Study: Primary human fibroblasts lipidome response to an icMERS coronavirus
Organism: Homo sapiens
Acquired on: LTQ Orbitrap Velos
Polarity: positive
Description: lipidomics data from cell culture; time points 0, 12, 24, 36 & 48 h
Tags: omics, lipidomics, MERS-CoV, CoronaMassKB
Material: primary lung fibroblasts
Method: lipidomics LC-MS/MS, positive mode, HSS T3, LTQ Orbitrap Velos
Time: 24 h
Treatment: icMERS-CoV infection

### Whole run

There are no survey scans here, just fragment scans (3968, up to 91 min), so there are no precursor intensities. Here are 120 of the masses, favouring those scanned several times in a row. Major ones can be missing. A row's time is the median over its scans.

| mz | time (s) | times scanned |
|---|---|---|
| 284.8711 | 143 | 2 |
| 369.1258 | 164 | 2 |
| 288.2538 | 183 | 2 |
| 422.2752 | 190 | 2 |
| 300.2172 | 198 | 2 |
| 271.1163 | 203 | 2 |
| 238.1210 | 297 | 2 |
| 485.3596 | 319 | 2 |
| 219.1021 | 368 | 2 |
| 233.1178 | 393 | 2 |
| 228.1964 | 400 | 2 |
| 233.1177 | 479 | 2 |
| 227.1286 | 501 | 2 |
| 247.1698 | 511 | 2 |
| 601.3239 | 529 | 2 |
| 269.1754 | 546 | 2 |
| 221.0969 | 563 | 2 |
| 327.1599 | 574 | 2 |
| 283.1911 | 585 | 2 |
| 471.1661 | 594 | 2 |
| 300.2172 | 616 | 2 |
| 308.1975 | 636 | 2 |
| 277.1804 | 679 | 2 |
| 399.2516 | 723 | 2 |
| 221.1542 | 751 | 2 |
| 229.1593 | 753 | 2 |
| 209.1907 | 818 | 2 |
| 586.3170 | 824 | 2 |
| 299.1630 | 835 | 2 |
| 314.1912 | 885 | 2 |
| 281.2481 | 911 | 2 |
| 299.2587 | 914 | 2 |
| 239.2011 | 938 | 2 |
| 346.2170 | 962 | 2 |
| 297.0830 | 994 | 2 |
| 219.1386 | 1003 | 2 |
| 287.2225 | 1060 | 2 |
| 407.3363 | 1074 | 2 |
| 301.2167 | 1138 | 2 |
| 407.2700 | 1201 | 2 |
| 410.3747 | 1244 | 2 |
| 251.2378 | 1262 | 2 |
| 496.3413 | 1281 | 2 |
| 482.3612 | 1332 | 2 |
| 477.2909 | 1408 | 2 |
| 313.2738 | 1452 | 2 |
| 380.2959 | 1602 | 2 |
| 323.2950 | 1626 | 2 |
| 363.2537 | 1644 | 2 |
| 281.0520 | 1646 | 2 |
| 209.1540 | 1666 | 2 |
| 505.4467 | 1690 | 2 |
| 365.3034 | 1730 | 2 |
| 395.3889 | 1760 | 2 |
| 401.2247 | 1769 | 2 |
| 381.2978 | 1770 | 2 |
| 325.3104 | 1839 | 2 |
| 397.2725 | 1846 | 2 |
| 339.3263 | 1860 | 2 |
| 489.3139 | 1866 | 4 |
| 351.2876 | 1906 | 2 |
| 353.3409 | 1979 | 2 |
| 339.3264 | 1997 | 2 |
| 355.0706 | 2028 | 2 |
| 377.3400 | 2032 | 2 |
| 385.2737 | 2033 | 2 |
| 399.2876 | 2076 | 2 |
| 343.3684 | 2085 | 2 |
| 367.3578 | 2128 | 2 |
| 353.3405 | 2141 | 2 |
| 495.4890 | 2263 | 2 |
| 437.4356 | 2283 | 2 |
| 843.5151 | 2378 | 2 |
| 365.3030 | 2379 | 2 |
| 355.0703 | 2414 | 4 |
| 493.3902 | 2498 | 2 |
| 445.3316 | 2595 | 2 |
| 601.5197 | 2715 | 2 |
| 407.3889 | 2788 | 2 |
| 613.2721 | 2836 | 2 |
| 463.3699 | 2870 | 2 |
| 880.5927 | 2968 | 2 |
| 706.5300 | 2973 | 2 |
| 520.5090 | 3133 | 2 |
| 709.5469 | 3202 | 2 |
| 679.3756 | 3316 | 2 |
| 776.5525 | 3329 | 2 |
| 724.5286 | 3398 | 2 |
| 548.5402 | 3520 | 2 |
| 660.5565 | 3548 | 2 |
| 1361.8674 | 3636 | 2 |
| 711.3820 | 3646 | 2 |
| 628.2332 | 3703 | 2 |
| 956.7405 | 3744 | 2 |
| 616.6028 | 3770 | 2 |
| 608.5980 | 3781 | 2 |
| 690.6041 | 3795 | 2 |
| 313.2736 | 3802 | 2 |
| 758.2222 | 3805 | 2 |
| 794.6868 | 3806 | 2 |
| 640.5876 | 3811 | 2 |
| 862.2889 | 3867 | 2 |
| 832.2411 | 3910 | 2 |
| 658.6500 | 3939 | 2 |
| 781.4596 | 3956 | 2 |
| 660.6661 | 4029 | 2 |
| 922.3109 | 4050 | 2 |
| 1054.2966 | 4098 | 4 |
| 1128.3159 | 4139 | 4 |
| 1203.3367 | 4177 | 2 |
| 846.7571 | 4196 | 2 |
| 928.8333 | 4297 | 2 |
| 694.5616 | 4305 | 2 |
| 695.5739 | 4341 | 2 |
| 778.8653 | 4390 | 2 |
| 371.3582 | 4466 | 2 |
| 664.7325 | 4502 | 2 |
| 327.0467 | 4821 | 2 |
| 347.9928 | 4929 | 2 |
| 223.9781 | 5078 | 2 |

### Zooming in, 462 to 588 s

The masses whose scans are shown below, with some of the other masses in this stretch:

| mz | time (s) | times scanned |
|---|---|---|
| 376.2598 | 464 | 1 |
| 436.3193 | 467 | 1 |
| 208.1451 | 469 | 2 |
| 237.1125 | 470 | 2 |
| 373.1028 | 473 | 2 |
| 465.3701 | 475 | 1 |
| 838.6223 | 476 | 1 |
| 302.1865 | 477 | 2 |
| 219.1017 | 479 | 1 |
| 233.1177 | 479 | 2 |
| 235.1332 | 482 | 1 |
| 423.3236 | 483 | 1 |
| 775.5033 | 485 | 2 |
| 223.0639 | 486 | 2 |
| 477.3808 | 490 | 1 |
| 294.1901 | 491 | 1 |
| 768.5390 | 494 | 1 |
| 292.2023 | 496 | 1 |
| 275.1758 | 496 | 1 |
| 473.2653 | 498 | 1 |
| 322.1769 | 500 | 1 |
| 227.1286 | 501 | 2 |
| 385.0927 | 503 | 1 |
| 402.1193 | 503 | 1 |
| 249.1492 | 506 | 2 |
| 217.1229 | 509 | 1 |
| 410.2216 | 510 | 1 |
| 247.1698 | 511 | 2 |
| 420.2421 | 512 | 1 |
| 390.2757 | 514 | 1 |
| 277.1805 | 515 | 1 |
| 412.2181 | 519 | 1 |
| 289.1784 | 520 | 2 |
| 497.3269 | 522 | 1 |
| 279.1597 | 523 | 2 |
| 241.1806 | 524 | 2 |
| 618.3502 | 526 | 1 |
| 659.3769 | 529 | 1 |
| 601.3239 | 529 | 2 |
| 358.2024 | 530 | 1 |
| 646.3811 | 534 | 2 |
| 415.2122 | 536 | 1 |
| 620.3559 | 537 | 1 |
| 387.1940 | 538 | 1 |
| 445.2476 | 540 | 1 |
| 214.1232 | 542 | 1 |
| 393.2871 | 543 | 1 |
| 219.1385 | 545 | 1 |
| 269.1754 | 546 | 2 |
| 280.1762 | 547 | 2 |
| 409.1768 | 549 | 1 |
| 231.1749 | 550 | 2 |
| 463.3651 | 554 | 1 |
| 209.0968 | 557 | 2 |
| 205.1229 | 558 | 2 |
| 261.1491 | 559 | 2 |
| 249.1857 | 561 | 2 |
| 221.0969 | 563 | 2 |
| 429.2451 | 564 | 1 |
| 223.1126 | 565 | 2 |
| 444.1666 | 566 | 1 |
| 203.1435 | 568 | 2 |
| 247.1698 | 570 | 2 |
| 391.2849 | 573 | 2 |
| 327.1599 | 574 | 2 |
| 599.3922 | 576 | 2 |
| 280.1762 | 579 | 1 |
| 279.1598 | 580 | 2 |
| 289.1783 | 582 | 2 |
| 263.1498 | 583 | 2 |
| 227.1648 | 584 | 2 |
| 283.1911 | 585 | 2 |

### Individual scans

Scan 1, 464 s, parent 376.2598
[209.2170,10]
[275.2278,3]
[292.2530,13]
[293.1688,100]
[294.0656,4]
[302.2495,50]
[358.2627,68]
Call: Tentative composition C21H34N3O3+. Another ion of the same compound would help confirm this.

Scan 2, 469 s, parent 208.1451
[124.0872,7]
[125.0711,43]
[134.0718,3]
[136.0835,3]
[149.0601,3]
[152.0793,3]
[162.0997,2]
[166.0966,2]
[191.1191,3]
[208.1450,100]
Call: Likely formula C11H17N3O ([M+H]+, ion C11H18N3O+).
Fragment ions: 124.0872 = C6H10N3+ loss of C5H8O | 125.0711 = C6H9N2O+ loss of C5H9N | 134.0718 = C7H8N3+ loss of C4H10O | 208.1450 = precursor

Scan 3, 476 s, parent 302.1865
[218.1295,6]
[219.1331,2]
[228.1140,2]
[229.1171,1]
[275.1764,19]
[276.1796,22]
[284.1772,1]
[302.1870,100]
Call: Tentative composition C17H24N3O2+.
Fragment ions: 218.1295 = C12H16N3O+ loss of C5H8O | 228.1140 = C13H14N3O+ loss of C4H10O | 275.1764 = C16H23N2O2+ loss of HCN | 302.1870 = precursor
Structure candidates for C17H23N3O2 [M+H]+, most likely first: 0.12 [C-]#[N+]C1=C(O)C(C)(C)C2CCc3cn(CCO)nc3C2(C)C1 | 0.88 something else

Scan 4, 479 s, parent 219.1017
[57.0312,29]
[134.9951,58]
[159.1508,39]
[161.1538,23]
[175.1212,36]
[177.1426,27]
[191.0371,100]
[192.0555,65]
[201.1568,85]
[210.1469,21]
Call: Tentative composition C13H15O3+. Another ion of the same compound would help confirm this. Some main peaks are unassigned, so the spectrum may be mixed.

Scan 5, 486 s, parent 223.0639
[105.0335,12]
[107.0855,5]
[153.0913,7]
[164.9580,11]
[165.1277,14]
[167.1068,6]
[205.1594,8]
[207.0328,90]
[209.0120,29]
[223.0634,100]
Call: Low-mass fragments fit 107.0855 C8H11+.

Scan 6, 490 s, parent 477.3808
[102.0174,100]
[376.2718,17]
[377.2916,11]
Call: Formula candidates: C27H49N4O3+, score 0.23.

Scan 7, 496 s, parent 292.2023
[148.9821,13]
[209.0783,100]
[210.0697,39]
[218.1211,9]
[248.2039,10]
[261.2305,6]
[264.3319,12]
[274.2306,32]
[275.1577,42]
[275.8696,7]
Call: The ion is C16H26N3O2+. This scan alone may not settle the call. Some main peaks are unassigned, so the spectrum may be mixed.

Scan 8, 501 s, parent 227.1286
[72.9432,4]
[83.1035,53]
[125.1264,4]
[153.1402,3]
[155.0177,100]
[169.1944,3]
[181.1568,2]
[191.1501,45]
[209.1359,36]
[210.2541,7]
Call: Tentative composition C12H19O4+. This scan alone may not settle the call. Some main peaks are unassigned, so the spectrum may be mixed.

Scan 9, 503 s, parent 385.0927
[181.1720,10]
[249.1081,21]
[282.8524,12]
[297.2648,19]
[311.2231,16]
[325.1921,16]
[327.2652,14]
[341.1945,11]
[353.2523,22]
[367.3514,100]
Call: Tentative composition C20H17O8+. This scan alone may not settle the call. Some main peaks are unassigned, so the spectrum may be mixed.

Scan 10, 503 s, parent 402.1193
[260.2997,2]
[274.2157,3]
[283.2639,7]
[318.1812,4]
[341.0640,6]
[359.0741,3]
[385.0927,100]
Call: Mass differences fit NH3 to 385.0927. Formula candidates: C20H25BrN3O+, score 0.18.

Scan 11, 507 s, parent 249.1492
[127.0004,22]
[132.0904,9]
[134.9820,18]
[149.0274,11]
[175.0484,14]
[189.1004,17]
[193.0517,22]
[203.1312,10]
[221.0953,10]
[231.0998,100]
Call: The ion is C15H21O3+. This scan alone may not settle the call. Some main peaks are unassigned, so the spectrum may be mixed.

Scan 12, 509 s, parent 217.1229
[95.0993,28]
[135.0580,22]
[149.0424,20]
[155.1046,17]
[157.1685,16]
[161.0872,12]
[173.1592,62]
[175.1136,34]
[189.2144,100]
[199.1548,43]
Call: Tentative composition C14H17O2+. Another ion of the same compound would help confirm this. Some main peaks are unassigned, so the spectrum may be mixed.

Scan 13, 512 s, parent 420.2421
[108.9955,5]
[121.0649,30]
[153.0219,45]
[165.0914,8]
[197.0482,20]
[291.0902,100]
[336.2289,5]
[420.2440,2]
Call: [M+NH4]+ of C20H34O6S; best candidate, uncertain: entsufon, CC(C)(C)CC(C)(C)c1ccc(OCCOCCOCCS(=O)(=O)O)cc1. Likely class: Benzene and substituted derivatives.
Fragment ions: 108.9955 = C2H5O3S+ | 121.0649 = C8H9O+ | 153.0219 = C4H9O4S+ | 165.0914 = C10H13O2+ | 197.0482 = C6H13O5S+ | 291.0902 = C12H19O6S+ loss of C8H19N | 420.2440 = precursor
Structure candidates for C20H34O6S [M+NH4]+, most likely first: 0.54 entsufon, CC(C)(C)CC(C)(C)c1ccc(OCCOCCOCCS(=O)(=O)O)cc1 | 0.46 something else

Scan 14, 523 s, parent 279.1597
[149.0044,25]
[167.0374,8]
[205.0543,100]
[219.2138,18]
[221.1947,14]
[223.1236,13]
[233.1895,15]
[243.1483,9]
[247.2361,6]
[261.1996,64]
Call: The ion is C16H23O4+. This scan alone may not settle the call. Some main peaks are unassigned, so the spectrum may be mixed.

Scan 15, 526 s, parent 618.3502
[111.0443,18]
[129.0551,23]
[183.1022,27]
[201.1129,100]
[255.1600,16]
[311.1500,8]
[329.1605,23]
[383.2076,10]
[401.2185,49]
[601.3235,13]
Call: Likely (AA-BD)3 cyclic, O=C1CCCCC(=O)OCCCCOC(=O)CCCCC(=O)OCCCCOC(=O)CCCCC(=O)OCCCCO1 (C30H48O12, [M+NH4]+).
Fragment ions: 111.0443 = C6H7O2+ | 129.0551 = C6H9O3+ | 183.1022 = C10H15O3+ | 201.1129 = C10H17O4+ | 255.1600 = C14H23O4+ | 311.1500 = C16H23O6+ | 329.1605 = C16H25O7+ | 383.2076 = C20H31O7+ | 401.2185 = C20H33O8+ | 601.3235 = C30H49O12+ loss of NH3
Structure candidates for C30H48O12 [M+NH4]+, most likely first: 0.82 (AA-BD)3 cyclic, O=C1CCCCC(=O)OCCCCOC(=O)CCCCC(=O)OCCCCOC(=O)CCCCC(=O)OCCCCO1 | 0.18 something else

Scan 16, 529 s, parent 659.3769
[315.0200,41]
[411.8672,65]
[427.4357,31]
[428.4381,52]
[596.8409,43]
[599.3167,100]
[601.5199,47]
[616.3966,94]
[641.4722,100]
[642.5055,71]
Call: Tentative composition C35H56NaO10+. Some main peaks are unassigned, so the spectrum may be mixed.

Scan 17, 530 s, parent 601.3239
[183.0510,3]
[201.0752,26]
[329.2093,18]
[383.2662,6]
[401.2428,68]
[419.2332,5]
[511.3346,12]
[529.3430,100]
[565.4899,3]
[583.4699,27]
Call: Appears at about the same time as scan 15, and together they fit one molecule, C30H48O12, as [M+NH4]+ there and [M+H]+ here. So this ion is probably C30H49O12+.

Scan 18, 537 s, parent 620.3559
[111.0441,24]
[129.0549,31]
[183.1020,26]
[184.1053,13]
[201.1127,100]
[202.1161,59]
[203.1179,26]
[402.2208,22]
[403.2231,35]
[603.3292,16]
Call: Tentative composition C30H52NO12+. What was isolated is the M+2 isotope of that ion.

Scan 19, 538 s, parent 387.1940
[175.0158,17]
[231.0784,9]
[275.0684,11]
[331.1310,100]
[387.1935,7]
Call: Mass differences fit C4H8 to 331.1310. Formula candidates: C19H32O6P+, score 0.37.

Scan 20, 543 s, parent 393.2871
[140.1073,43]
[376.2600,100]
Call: Tentative composition C21H37N4O3+. This scan alone may not settle the call.
Fragment ions: 140.1073 = C8H14NO+ | 376.2600 = C21H34N3O3+ loss of NH3

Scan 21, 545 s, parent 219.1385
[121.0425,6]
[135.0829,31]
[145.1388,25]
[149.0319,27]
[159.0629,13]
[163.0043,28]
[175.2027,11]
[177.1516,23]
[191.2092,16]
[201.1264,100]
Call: Tentative composition C14H19O2+. This scan alone may not settle the call. Some main peaks are unassigned, so the spectrum may be mixed.

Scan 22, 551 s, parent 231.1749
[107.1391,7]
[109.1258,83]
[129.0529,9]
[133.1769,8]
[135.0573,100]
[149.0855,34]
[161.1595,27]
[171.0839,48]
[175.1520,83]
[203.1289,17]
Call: The ion is C16H23O+. This scan alone may not settle the call. Some main peaks are unassigned, so the spectrum may be mixed.

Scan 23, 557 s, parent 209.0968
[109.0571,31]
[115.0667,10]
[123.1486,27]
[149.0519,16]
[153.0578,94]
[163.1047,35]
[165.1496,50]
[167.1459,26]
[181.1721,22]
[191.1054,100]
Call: Tentative composition C15H13O+. This scan alone may not settle the call. Some main peaks are unassigned, so the spectrum may be mixed.

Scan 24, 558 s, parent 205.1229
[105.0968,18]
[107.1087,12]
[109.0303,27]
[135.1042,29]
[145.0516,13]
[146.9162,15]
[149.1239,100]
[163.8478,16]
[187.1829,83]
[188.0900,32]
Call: The ion is C13H17O2+. This scan alone may not settle the call. Some main peaks are unassigned, so the spectrum may be mixed.

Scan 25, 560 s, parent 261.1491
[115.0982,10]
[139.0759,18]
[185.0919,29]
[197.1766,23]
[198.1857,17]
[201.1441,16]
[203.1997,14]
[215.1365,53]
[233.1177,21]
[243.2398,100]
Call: The ion is C16H21O3+. This scan alone may not settle the call. Some main peaks are unassigned, so the spectrum may be mixed.

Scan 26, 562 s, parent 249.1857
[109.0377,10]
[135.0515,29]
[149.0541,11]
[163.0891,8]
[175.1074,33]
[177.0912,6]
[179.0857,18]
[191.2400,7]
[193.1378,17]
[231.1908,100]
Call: The ion is C16H25O2+. This scan alone may not settle the call. Some main peaks are unassigned, so the spectrum may be mixed.

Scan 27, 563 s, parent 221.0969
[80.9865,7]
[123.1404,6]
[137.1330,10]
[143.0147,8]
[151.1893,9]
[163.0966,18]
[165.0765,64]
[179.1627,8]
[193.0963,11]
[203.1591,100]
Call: The ion is C16H13O+. This scan alone may not settle the call. Some main peaks are unassigned, so the spectrum may be mixed.

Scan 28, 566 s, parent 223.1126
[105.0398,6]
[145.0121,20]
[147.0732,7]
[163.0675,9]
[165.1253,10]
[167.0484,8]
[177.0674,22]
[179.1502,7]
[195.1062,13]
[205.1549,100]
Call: The ion is C16H15O+. This scan alone may not settle the call. Some main peaks are unassigned, so the spectrum may be mixed.

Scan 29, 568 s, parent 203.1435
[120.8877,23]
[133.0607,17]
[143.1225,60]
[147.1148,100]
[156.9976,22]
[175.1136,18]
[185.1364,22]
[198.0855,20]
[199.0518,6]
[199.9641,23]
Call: The ion is C14H19O+. This scan alone may not settle the call. Some main peaks are unassigned, so the spectrum may be mixed.

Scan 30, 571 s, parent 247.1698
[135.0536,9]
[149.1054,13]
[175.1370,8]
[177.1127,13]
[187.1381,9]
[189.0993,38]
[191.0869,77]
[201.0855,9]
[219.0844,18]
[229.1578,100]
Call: Tentative composition C16H23O2+. Some main peaks are unassigned, so the spectrum may be mixed.

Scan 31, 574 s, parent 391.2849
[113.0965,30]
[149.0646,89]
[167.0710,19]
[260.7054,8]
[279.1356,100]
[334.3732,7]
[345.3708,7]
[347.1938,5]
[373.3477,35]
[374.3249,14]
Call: Tentative composition C24H39O4+. Some main peaks are unassigned, so the spectrum may be mixed.

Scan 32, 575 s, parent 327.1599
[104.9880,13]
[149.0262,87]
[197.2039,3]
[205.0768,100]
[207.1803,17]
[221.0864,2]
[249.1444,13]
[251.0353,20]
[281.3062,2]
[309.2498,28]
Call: The ion is C20H23O4+. This scan alone may not settle the call. Some main peaks are unassigned, so the spectrum may be mixed.

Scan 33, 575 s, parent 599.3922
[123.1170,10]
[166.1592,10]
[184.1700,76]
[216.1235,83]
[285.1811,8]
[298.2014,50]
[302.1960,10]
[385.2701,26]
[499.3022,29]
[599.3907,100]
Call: Low-mass fragments fit 166.1592 C11H20N+, 123.1170 C9H15+. Formula candidates: C31H55N2O9+, score 0.12.

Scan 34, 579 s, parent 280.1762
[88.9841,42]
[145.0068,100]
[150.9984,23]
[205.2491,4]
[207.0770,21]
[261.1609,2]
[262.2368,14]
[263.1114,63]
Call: Tentative composition C12H26NO6+. Another ion of the same compound would help confirm this. Some main peaks are unassigned, so the spectrum may be mixed.

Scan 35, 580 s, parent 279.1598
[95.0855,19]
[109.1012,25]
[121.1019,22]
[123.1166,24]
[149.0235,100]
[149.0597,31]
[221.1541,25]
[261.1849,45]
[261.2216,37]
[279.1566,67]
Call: Likely formula C16H22O4 ([M+H]+, ion C16H23O4+).
Fragment ions: 95.0855 = C7H11+ loss of C9H12O4 | 109.1012 = C8H13+ loss of C8H10O4 | 121.1019 = C9H13+ loss of C7H10O4 | 123.1166 = C9H15+ loss of C7H8O4 | 149.0235 = C8H5O3+ loss of C8H18O | 149.0597 = C9H9O2+ loss of C7H14O2 | 221.1541 = C14H21O2+ loss of C2H2O2 | 279.1566 = precursor

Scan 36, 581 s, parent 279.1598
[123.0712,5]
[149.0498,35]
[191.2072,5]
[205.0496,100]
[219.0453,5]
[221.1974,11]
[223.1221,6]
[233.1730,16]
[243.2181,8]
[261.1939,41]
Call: The ion is C16H23O4+. This scan alone may not settle the call. Some main peaks are unassigned, so the spectrum may be mixed.

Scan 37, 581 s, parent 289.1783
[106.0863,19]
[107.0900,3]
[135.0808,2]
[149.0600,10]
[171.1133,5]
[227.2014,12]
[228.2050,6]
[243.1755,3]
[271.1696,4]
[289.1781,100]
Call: Low-mass fragments fit 135.0808 C9H11O+.

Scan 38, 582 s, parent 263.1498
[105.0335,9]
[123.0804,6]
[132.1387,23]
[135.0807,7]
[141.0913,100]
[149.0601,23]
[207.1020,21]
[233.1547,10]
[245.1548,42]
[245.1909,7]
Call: Low-mass fragments fit 141.0913 C8H13O2+, 132.1387 C7H18NO+.

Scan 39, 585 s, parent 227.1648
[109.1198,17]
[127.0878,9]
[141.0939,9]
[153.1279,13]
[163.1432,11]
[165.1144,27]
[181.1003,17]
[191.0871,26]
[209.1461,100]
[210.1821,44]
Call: Tentative composition C13H23O3+. This scan alone may not settle the call. Some main peaks are unassigned, so the spectrum may be mixed.

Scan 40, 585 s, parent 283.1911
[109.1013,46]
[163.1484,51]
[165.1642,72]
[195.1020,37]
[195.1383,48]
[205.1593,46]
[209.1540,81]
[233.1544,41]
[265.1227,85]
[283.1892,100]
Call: Likely formula C16H26O4 ([M+H]+, ion C16H27O4+).
Fragment ions: 109.1013 = C8H13+ loss of C8H14O4 | 163.1484 = C12H19+ loss of C4H8O4 | 165.1642 = C12H21+ loss of C4H6O4 | 195.1020 = C11H15O3+ loss of C5H12O | 195.1383 = C12H19O2+ loss of C4H8O2 | 205.1593 = C14H21O+ loss of C2H6O3 | 209.1540 = C13H21O2+ loss of C3H6O2 | 233.1544 = C15H21O2+ | 283.1892 = precursor

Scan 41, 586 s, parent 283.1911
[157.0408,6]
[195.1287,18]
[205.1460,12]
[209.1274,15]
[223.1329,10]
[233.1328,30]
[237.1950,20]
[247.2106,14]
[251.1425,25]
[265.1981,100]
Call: Tentative composition C16H27O4+. This scan alone may not settle the call. Some main peaks are unassigned, so the spectrum may be mixed.

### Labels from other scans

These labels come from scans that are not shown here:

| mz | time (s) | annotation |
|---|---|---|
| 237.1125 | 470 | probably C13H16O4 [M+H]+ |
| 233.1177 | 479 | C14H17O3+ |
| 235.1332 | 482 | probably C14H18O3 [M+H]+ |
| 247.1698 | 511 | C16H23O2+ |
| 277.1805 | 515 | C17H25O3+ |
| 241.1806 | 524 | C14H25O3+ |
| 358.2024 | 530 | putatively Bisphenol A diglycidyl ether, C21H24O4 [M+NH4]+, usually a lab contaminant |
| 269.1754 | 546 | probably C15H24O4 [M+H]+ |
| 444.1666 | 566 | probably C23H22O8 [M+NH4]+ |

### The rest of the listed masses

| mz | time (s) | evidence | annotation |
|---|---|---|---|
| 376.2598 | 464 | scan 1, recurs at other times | tentatively C21H34N3O3+ (perhaps background, or a peak's tail) |
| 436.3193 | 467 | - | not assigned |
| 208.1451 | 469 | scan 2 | probably C11H17N3O [M+H]+ |
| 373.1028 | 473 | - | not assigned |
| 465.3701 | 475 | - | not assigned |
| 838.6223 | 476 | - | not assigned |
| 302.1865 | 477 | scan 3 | tentatively C17H24N3O2+ |
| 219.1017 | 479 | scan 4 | tentatively C13H15O3+ (the spectrum may be mixed) |
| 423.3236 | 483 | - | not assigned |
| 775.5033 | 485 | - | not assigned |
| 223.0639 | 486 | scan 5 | not assigned |
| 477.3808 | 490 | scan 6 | not assigned |
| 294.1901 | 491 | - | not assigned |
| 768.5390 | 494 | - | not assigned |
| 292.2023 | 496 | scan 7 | probably C16H26N3O2+ (the spectrum may be mixed) |
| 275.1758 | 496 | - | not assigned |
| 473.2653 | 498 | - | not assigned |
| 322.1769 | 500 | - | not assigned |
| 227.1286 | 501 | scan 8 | tentatively C12H19O4+ (the spectrum may be mixed) |
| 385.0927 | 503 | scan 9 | tentatively C20H17O8+ (the spectrum may be mixed) |
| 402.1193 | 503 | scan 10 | not assigned |
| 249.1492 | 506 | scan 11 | probably C15H21O3+ (the spectrum may be mixed) |
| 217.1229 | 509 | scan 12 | tentatively C14H17O2+ (the spectrum may be mixed) |
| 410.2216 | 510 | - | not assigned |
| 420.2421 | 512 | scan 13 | tentatively entsufon, C20H34O6S [M+NH4]+, usually a lab contaminant |
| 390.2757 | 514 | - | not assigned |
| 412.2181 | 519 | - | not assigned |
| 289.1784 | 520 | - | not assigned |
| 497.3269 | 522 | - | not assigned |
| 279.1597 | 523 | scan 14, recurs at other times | probably C16H23O4+ (the spectrum may be mixed) (perhaps background, or a peak's tail) |
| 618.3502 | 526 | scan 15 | likely (AA-BD)3 cyclic, C30H48O12 [M+NH4]+, usually a lab contaminant |
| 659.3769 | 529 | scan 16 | tentatively C35H56NaO10+ (the spectrum may be mixed) |
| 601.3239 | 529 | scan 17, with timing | probably [M+H]+ of the molecule that gives 618.3502 (likely (AA-BD)3 cyclic), usually a lab contaminant |
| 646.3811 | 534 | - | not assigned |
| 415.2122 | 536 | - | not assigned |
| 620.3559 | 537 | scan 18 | perhaps an isotope peak of C30H52NO12+ |
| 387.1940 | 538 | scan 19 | not assigned |
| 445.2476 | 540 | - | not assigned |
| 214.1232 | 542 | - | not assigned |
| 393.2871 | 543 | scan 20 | tentatively C21H37N4O3+ |
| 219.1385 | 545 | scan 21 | tentatively C14H19O2+ (the spectrum may be mixed) |
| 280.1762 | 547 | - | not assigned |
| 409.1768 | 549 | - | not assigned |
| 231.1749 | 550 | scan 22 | probably C16H23O+ (the spectrum may be mixed) |
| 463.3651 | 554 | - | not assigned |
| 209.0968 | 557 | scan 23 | tentatively C15H13O+ (the spectrum may be mixed) |
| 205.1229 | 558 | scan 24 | probably C13H17O2+ (the spectrum may be mixed) |
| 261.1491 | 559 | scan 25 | probably C16H21O3+ (the spectrum may be mixed) |
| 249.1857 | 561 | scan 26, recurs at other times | probably C16H25O2+ (the spectrum may be mixed) (perhaps background, or a peak's tail) |
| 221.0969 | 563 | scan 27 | probably C16H13O+ (the spectrum may be mixed) |
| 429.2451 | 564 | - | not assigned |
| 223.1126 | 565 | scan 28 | probably C16H15O+ (the spectrum may be mixed) |
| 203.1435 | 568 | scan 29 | probably C14H19O+ (the spectrum may be mixed) |
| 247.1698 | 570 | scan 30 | tentatively C16H23O2+ (the spectrum may be mixed) |
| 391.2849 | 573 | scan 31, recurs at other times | tentatively C24H39O4+ (the spectrum may be mixed) (perhaps background, or a peak's tail) |
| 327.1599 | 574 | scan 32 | probably C20H23O4+ (the spectrum may be mixed) |
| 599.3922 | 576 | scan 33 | not assigned |
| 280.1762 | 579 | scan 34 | tentatively C12H26NO6+ (the spectrum may be mixed) |
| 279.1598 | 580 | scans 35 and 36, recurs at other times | probably C16H22O4 [M+H]+ (perhaps background, or a peak's tail) |
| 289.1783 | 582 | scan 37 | not assigned |
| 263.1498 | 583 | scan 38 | not assigned |
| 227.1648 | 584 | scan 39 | tentatively C13H23O3+ (the spectrum may be mixed) |
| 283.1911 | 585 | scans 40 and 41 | probably C16H26O4 [M+H]+ |

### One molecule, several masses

- At 526 s, 2 masses probably come from one molecule, likely (AA-BD)3 cyclic (C30H48O12), usually a lab contaminant: 618.3502 [M+NH4]+ and 601.3239 [M+H]+.